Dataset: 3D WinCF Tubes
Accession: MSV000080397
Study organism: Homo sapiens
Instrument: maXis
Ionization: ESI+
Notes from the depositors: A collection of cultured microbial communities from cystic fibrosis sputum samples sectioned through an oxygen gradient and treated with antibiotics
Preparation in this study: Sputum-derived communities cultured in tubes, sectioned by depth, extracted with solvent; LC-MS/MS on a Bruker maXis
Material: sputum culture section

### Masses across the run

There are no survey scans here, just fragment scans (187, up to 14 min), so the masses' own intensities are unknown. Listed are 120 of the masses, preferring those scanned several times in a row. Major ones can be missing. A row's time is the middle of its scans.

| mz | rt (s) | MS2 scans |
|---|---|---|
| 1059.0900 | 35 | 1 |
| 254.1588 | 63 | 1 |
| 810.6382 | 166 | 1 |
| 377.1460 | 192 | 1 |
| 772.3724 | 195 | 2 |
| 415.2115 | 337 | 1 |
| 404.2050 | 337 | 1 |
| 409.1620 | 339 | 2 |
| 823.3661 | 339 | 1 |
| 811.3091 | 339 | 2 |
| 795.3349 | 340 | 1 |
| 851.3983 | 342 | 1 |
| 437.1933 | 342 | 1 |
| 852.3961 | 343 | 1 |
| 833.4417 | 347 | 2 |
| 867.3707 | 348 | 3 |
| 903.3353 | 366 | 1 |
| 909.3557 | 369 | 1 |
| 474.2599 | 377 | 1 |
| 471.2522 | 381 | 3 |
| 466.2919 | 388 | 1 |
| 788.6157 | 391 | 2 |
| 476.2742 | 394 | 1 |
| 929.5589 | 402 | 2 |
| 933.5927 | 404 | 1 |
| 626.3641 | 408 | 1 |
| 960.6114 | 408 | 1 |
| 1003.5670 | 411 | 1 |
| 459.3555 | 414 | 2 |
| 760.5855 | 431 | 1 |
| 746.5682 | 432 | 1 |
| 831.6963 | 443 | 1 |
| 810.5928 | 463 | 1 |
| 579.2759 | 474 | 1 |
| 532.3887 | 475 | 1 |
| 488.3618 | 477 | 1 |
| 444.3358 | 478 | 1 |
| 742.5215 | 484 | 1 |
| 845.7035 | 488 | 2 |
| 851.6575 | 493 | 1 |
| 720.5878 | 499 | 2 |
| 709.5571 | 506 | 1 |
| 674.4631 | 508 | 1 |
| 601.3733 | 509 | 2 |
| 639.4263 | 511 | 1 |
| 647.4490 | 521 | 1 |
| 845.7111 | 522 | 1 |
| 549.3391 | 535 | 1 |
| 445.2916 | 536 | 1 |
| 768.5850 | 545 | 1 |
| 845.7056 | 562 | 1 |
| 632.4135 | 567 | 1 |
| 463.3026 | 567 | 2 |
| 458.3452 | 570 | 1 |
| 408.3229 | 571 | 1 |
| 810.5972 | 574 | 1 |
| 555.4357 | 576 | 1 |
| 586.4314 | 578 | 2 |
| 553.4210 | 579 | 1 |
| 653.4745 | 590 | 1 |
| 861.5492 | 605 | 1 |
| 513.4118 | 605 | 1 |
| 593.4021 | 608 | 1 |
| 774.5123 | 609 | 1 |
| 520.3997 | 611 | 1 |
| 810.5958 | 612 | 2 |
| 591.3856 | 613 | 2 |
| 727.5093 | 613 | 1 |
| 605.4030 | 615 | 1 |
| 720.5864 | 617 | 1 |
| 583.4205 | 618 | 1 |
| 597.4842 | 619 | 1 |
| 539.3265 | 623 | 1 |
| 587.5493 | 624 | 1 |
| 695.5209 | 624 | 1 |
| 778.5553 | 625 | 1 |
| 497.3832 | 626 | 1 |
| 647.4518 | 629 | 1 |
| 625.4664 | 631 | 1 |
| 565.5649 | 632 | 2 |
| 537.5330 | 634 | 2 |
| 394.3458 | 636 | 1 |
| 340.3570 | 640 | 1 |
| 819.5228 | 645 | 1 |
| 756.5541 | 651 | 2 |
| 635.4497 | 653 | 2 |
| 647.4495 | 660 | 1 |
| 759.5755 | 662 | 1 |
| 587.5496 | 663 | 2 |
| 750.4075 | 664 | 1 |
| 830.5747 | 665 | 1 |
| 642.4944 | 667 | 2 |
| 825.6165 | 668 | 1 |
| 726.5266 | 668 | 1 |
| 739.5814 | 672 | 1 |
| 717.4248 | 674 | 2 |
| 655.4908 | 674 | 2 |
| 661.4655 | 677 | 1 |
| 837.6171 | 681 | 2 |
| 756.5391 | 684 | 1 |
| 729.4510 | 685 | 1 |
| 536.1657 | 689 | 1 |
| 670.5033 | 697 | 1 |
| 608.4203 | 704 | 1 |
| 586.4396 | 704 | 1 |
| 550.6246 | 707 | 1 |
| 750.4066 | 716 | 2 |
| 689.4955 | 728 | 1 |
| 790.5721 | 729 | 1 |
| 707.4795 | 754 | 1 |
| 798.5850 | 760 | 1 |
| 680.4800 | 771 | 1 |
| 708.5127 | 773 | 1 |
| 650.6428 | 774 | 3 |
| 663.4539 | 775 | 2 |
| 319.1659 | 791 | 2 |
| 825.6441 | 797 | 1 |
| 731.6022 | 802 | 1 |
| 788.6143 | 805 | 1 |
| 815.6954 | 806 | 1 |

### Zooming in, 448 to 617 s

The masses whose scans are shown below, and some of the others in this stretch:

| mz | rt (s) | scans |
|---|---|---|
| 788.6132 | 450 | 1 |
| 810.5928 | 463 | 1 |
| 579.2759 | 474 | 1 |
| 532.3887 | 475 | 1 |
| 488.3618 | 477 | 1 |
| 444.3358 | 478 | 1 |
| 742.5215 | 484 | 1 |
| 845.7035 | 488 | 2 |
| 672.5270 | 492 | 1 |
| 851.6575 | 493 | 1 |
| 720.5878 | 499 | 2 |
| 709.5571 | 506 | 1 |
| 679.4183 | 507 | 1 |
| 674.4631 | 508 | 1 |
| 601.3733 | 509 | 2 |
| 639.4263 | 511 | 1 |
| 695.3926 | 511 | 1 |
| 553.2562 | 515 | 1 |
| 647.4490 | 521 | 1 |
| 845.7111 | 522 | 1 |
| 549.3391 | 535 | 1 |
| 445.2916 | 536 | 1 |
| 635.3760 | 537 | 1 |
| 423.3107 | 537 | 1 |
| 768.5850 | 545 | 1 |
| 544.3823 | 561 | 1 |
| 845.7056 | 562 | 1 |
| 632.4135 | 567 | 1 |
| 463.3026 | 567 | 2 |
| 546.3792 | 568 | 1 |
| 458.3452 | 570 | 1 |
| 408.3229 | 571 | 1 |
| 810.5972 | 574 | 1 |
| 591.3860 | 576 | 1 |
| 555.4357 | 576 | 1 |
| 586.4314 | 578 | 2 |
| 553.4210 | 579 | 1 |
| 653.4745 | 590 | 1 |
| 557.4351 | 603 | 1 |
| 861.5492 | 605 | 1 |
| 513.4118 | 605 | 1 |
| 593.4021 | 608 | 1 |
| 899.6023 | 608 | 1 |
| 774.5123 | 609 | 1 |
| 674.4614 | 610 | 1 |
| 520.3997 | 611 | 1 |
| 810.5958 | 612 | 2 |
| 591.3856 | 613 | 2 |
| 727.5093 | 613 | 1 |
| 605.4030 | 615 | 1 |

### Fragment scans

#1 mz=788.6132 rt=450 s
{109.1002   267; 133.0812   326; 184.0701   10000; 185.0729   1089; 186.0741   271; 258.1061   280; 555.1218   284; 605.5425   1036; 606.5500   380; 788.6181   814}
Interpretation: Ion formula probably C44H87NO8P+.

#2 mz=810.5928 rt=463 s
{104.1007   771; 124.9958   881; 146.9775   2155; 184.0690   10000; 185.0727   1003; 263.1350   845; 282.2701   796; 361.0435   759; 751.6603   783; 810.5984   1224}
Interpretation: Composition C46H85NO8P+; not identified further. This scan alone may not settle the call.

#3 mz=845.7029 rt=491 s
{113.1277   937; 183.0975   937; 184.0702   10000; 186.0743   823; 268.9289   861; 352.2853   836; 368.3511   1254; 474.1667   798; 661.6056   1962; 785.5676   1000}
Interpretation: Ion formula probably C48H98N2O7P+. This scan alone may not settle the call.

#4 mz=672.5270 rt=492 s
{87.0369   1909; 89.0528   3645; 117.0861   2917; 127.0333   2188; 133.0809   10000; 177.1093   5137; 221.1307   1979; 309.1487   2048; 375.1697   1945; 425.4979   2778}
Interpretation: Ion formula probably C34H74NO11+. This spectrum alone may not be enough to confirm it. Some main peaks are unassigned, so the spectrum may be mixed.

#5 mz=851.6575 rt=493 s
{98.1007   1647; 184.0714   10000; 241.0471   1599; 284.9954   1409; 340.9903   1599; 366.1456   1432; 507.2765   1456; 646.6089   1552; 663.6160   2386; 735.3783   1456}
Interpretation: Ion formula probably C47H93N2NaO7P+. This ion alone may not settle the call. (p = 0.66)

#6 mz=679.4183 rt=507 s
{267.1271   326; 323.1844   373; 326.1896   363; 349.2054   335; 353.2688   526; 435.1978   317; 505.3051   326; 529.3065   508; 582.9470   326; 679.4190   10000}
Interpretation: Ion formula probably C39H60NaO8+. This ion alone may not settle the call.

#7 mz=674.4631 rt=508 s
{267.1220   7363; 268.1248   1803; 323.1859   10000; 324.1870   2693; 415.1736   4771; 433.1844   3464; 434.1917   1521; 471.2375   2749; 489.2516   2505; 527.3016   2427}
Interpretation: [M+NH4]+ of C39H60O8, probably CC(C)(C)c1cc(CCC(=O)OCC(CO)(CO)COC(=O)CCc2cc(C(C)(C)C)c(O)c(C(C)(C)C)c2)cc(C(C)(C)C)c1O. (p = 0.77).
Possible structures for C39H60O8 [M+NH4]+ (probability):
- CC(C)(C)c1cc(CCC(=O)OCC(CO)(CO)COC(=O)CCc2cc(C(C)(C)C)c(O)c(C(C)(C)C)c2)cc(C(C)(C)C)c1O: 0.77
- something else: 0.23
Peak assignments:
- 433.1844: C23H29O8+
- 323.1859: C18H27O5+
- 267.1220: C14H19O5+

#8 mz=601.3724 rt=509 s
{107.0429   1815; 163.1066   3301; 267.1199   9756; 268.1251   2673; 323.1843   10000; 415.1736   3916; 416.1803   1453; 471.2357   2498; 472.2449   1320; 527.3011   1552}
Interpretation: C35H53O8+; most likely C35H52O8 as [M+H]+. No structure assigned. (p = 0.76).
Possible structures for C35H52O8 [M+H]+ (probability):
- CC(C)(C)c1cc(CCC(=O)OCC(CO)(CO)COC(=O)CCc2cc(C(C)(C)C)c(O)c(C(C)(C)C)c2)ccc1O (in silico): 0.12
- something else: 0.88
Peak assignments:
- 527.3011: C31H43O7+ (loss of C4H10O)
- 471.2357: C27H35O7+ (loss of C8H18O)
- 415.1736: C23H27O7+ (loss of C12H26O)
- 323.1843: C18H27O5+
- 267.1199: C14H19O5+

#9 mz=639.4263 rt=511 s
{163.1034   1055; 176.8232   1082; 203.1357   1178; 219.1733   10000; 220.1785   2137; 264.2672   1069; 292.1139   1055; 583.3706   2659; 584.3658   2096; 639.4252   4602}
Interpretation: Ion formula probably C39H59O7+. This ion alone may not settle the call. (p = 0.64).
Peak assignments:
- 639.4252: C39H59O7+ precursor
- 219.1733: C15H23O+

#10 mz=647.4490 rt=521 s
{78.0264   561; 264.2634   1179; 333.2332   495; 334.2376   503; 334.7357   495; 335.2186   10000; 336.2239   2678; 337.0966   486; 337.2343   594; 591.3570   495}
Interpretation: Ion formula probably C36H64NaO8+. (p = 0.80)

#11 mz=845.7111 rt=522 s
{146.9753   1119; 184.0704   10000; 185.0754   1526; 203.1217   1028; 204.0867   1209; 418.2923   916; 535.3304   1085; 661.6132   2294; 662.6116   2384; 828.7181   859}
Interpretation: Ion formula probably C48H98N2O7P+.

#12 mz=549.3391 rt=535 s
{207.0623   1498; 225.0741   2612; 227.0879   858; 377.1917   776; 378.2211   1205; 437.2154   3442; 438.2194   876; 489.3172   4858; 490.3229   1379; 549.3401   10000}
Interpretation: C29H50NaO8+; most likely C29H50O8 as [M+Na]+. No structure assigned. (p = 0.88). Class: Carboxylic acids and derivatives. This scan alone may not settle the call.
Peak assignments:
- 549.3401: C29H50NaO8+ precursor
- 489.3172: C27H46NaO6+ (loss of C2H4O2)
- 437.2154: C21H34NaO8+ (loss of C8H16)
- 377.1917: C19H30NaO6+ (loss of C10H20O2)
- 227.0879: C9H16NaO5+
- 207.0623: C9H12NaO4+

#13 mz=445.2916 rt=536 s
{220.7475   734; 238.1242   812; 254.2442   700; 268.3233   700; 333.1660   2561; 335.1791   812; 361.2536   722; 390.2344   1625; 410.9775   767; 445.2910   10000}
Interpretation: Ion formula probably C25H42NaO5+. This ion alone may not settle the call.

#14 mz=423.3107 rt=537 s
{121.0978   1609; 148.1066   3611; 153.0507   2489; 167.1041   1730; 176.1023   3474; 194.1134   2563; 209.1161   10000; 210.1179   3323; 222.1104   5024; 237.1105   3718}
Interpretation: Ion formula probably C25H43O5+. This scan alone may not settle the call. Some main peaks are unassigned, so the spectrum may be mixed.

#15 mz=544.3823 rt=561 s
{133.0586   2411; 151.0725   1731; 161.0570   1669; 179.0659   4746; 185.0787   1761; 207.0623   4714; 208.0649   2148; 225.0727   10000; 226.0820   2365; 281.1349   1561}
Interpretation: Ion formula probably C29H54NO8+. This scan alone may not settle the call. Some main peaks are unassigned, so the spectrum may be mixed.

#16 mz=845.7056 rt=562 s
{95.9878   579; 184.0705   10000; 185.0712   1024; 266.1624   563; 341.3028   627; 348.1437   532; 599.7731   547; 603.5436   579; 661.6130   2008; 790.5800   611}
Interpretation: Ion formula probably C48H98N2O7P+. This scan alone may not settle the call.

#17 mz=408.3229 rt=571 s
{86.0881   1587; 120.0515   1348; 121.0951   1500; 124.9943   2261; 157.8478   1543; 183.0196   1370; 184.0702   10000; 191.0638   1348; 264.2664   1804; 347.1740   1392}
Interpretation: Ion formula probably C21H47NO4P+. Some main peaks are unassigned, so the spectrum may be mixed.

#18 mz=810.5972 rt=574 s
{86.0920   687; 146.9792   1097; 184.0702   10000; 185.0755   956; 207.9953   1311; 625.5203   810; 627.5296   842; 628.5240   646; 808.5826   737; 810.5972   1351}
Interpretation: Composition C46H85NO8P+; not identified further.

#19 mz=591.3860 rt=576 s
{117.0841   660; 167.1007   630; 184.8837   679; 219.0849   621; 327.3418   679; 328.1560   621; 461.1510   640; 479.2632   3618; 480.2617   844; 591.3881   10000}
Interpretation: Ion formula probably C34H55O8+. This scan alone may not settle the call.

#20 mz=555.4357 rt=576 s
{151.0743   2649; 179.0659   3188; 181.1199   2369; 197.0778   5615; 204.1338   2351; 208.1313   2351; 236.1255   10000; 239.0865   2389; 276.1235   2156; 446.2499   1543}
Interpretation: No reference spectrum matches. Formula: undetermined.

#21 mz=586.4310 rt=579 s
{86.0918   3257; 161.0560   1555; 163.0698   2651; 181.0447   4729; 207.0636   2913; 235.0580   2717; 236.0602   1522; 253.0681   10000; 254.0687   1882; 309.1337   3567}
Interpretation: Ion formula probably C32H60NO8+. This scan alone may not settle the call.

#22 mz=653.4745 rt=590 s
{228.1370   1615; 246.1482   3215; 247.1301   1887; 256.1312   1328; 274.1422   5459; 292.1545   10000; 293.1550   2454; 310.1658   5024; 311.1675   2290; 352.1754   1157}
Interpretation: Ion formula probably C36H65N2O8+. (p = 0.55).
Peak assignments:
- 352.1754: C18H26NO6+
- 310.1658: C16H24NO5+
- 292.1545: C16H22NO4+
- 274.1422: C16H20NO3+
- 256.1312: C16H18NO2+
- 246.1482: C15H20NO2+
- 228.1370: C15H18NO+

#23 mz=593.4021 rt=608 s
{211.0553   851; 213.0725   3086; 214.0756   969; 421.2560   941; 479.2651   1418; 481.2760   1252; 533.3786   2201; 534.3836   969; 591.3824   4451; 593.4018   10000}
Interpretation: Composition C32H58NaO8+; not identified further. (p = 0.93).
Peak assignments:
- 593.4018: C32H58NaO8+ precursor
- 533.3786: C30H54NaO6+ (loss of C2H4O2)
- 481.2760: C24H42NaO8+ (loss of C8H16)
- 421.2560: C22H38NaO6+ (loss of C10H20O2)
- 213.0725: C8H14NaO5+

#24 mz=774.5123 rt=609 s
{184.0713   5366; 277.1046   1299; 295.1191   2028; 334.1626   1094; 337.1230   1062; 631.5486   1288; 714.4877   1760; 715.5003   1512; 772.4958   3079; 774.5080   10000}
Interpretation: Ion formula probably C44H73NO8P+. This scan alone may not settle the call. (p = 0.71).
Peak assignments:
- 774.5080: C44H73NO8P+ precursor
- 715.5003: C43H72O6P+ (loss of CHNO2)
- 337.1230: C24H17O2+
- 184.0713: C5H15NO4P+

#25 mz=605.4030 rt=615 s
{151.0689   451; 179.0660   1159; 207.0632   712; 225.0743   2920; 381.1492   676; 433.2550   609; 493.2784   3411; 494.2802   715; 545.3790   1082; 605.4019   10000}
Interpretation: C33H58NaO8+; most likely C33H58O8 as [M+Na]+. No structure assigned. This scan alone may not settle the call. (p = 0.73).
Peak assignments:
- 605.4019: C33H58NaO8+ precursor
- 545.3790: C31H54NaO6+ (loss of C2H4O2)
- 493.2784: C25H42NaO8+ (loss of C8H16)
- 433.2550: C23H38NaO6+ (loss of C10H20O2)
- 381.1492: C17H26NaO8+
- 179.0660: C8H12NaO3+

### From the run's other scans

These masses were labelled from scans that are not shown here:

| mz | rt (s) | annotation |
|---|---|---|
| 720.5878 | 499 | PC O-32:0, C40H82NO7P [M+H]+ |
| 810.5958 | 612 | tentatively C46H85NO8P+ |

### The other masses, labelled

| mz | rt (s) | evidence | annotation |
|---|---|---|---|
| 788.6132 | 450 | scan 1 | tentatively C44H87NO8P+ |
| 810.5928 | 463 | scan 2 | probably C46H85NO8P+ |
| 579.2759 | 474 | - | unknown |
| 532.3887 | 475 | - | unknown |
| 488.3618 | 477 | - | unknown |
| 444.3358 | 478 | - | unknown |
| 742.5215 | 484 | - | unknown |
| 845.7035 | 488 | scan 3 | tentatively C48H98N2O7P+ |
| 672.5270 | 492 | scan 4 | tentatively C34H74NO11+ (the spectrum may be mixed) |
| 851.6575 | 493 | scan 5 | tentatively C47H93N2NaO7P+ |
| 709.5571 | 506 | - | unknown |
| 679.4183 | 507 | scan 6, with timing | probably [M+Na]+ of the molecule that gives 674.4631 (C39H60O8), usually a lab contaminant |
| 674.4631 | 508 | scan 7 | likely CC(C)(C)c1cc(CCC(=O)OCC(CO)(CO)COC(=O)CCc2cc(C(C)(C)C)c(O)c(C(C)(C)C)c2)cc(C(C)(C)C)c1O, C39H60O8 [M+NH4]+, usually a lab contaminant |
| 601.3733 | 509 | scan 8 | probably C35H52O8 [M+H]+ |
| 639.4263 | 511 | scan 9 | tentatively C39H59O7+ |
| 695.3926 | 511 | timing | probably [M+K]+ of the molecule that gives 674.4631 (C39H60O8), usually a lab contaminant |
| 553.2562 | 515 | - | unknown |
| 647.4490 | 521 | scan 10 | tentatively C36H64NaO8+ |
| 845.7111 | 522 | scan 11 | tentatively C48H98N2O7P+ |
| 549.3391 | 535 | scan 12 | probably C29H50O8 [M+Na]+ |
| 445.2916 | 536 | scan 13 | tentatively C25H42NaO5+ |
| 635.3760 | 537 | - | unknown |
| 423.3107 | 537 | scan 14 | tentatively C25H43O5+ (the spectrum may be mixed) |
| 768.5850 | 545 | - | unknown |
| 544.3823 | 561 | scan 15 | tentatively C29H54NO8+ (the spectrum may be mixed) |
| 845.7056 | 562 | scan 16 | tentatively C48H98N2O7P+ |
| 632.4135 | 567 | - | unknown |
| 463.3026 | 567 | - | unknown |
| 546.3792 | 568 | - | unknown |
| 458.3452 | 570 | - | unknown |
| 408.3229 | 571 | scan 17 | tentatively C21H47NO4P+ (the spectrum may be mixed) |
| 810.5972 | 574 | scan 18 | probably C46H85NO8P+ |
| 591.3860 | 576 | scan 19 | tentatively C34H55O8+ |
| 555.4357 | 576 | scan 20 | unknown |
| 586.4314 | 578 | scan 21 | tentatively C32H60NO8+ |
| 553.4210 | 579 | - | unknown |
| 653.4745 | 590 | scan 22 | tentatively C36H65N2O8+ |
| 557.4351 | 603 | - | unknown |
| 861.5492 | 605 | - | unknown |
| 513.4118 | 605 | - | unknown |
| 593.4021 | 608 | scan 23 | C32H58NaO8+ |
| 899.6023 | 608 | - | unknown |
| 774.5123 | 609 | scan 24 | tentatively C44H73NO8P+ |
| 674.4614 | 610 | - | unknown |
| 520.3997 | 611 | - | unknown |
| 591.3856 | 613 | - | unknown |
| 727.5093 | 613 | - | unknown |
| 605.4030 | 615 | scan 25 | probably C33H58O8 [M+Na]+ |

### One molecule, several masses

- At 508 s, 3 masses probably come from one molecule, likely CC(C)(C)c1cc(CCC(=O)OCC(CO)(CO)COC(=O)CCc2cc(C(C)(C)C)c(O)c(C(C)(C)C)c2)cc(C(C)(C)C)c1O (C39H60O8), usually a lab contaminant: 674.4631 [M+NH4]+, 679.4183 [M+Na]+ and 695.3926 [M+K]+.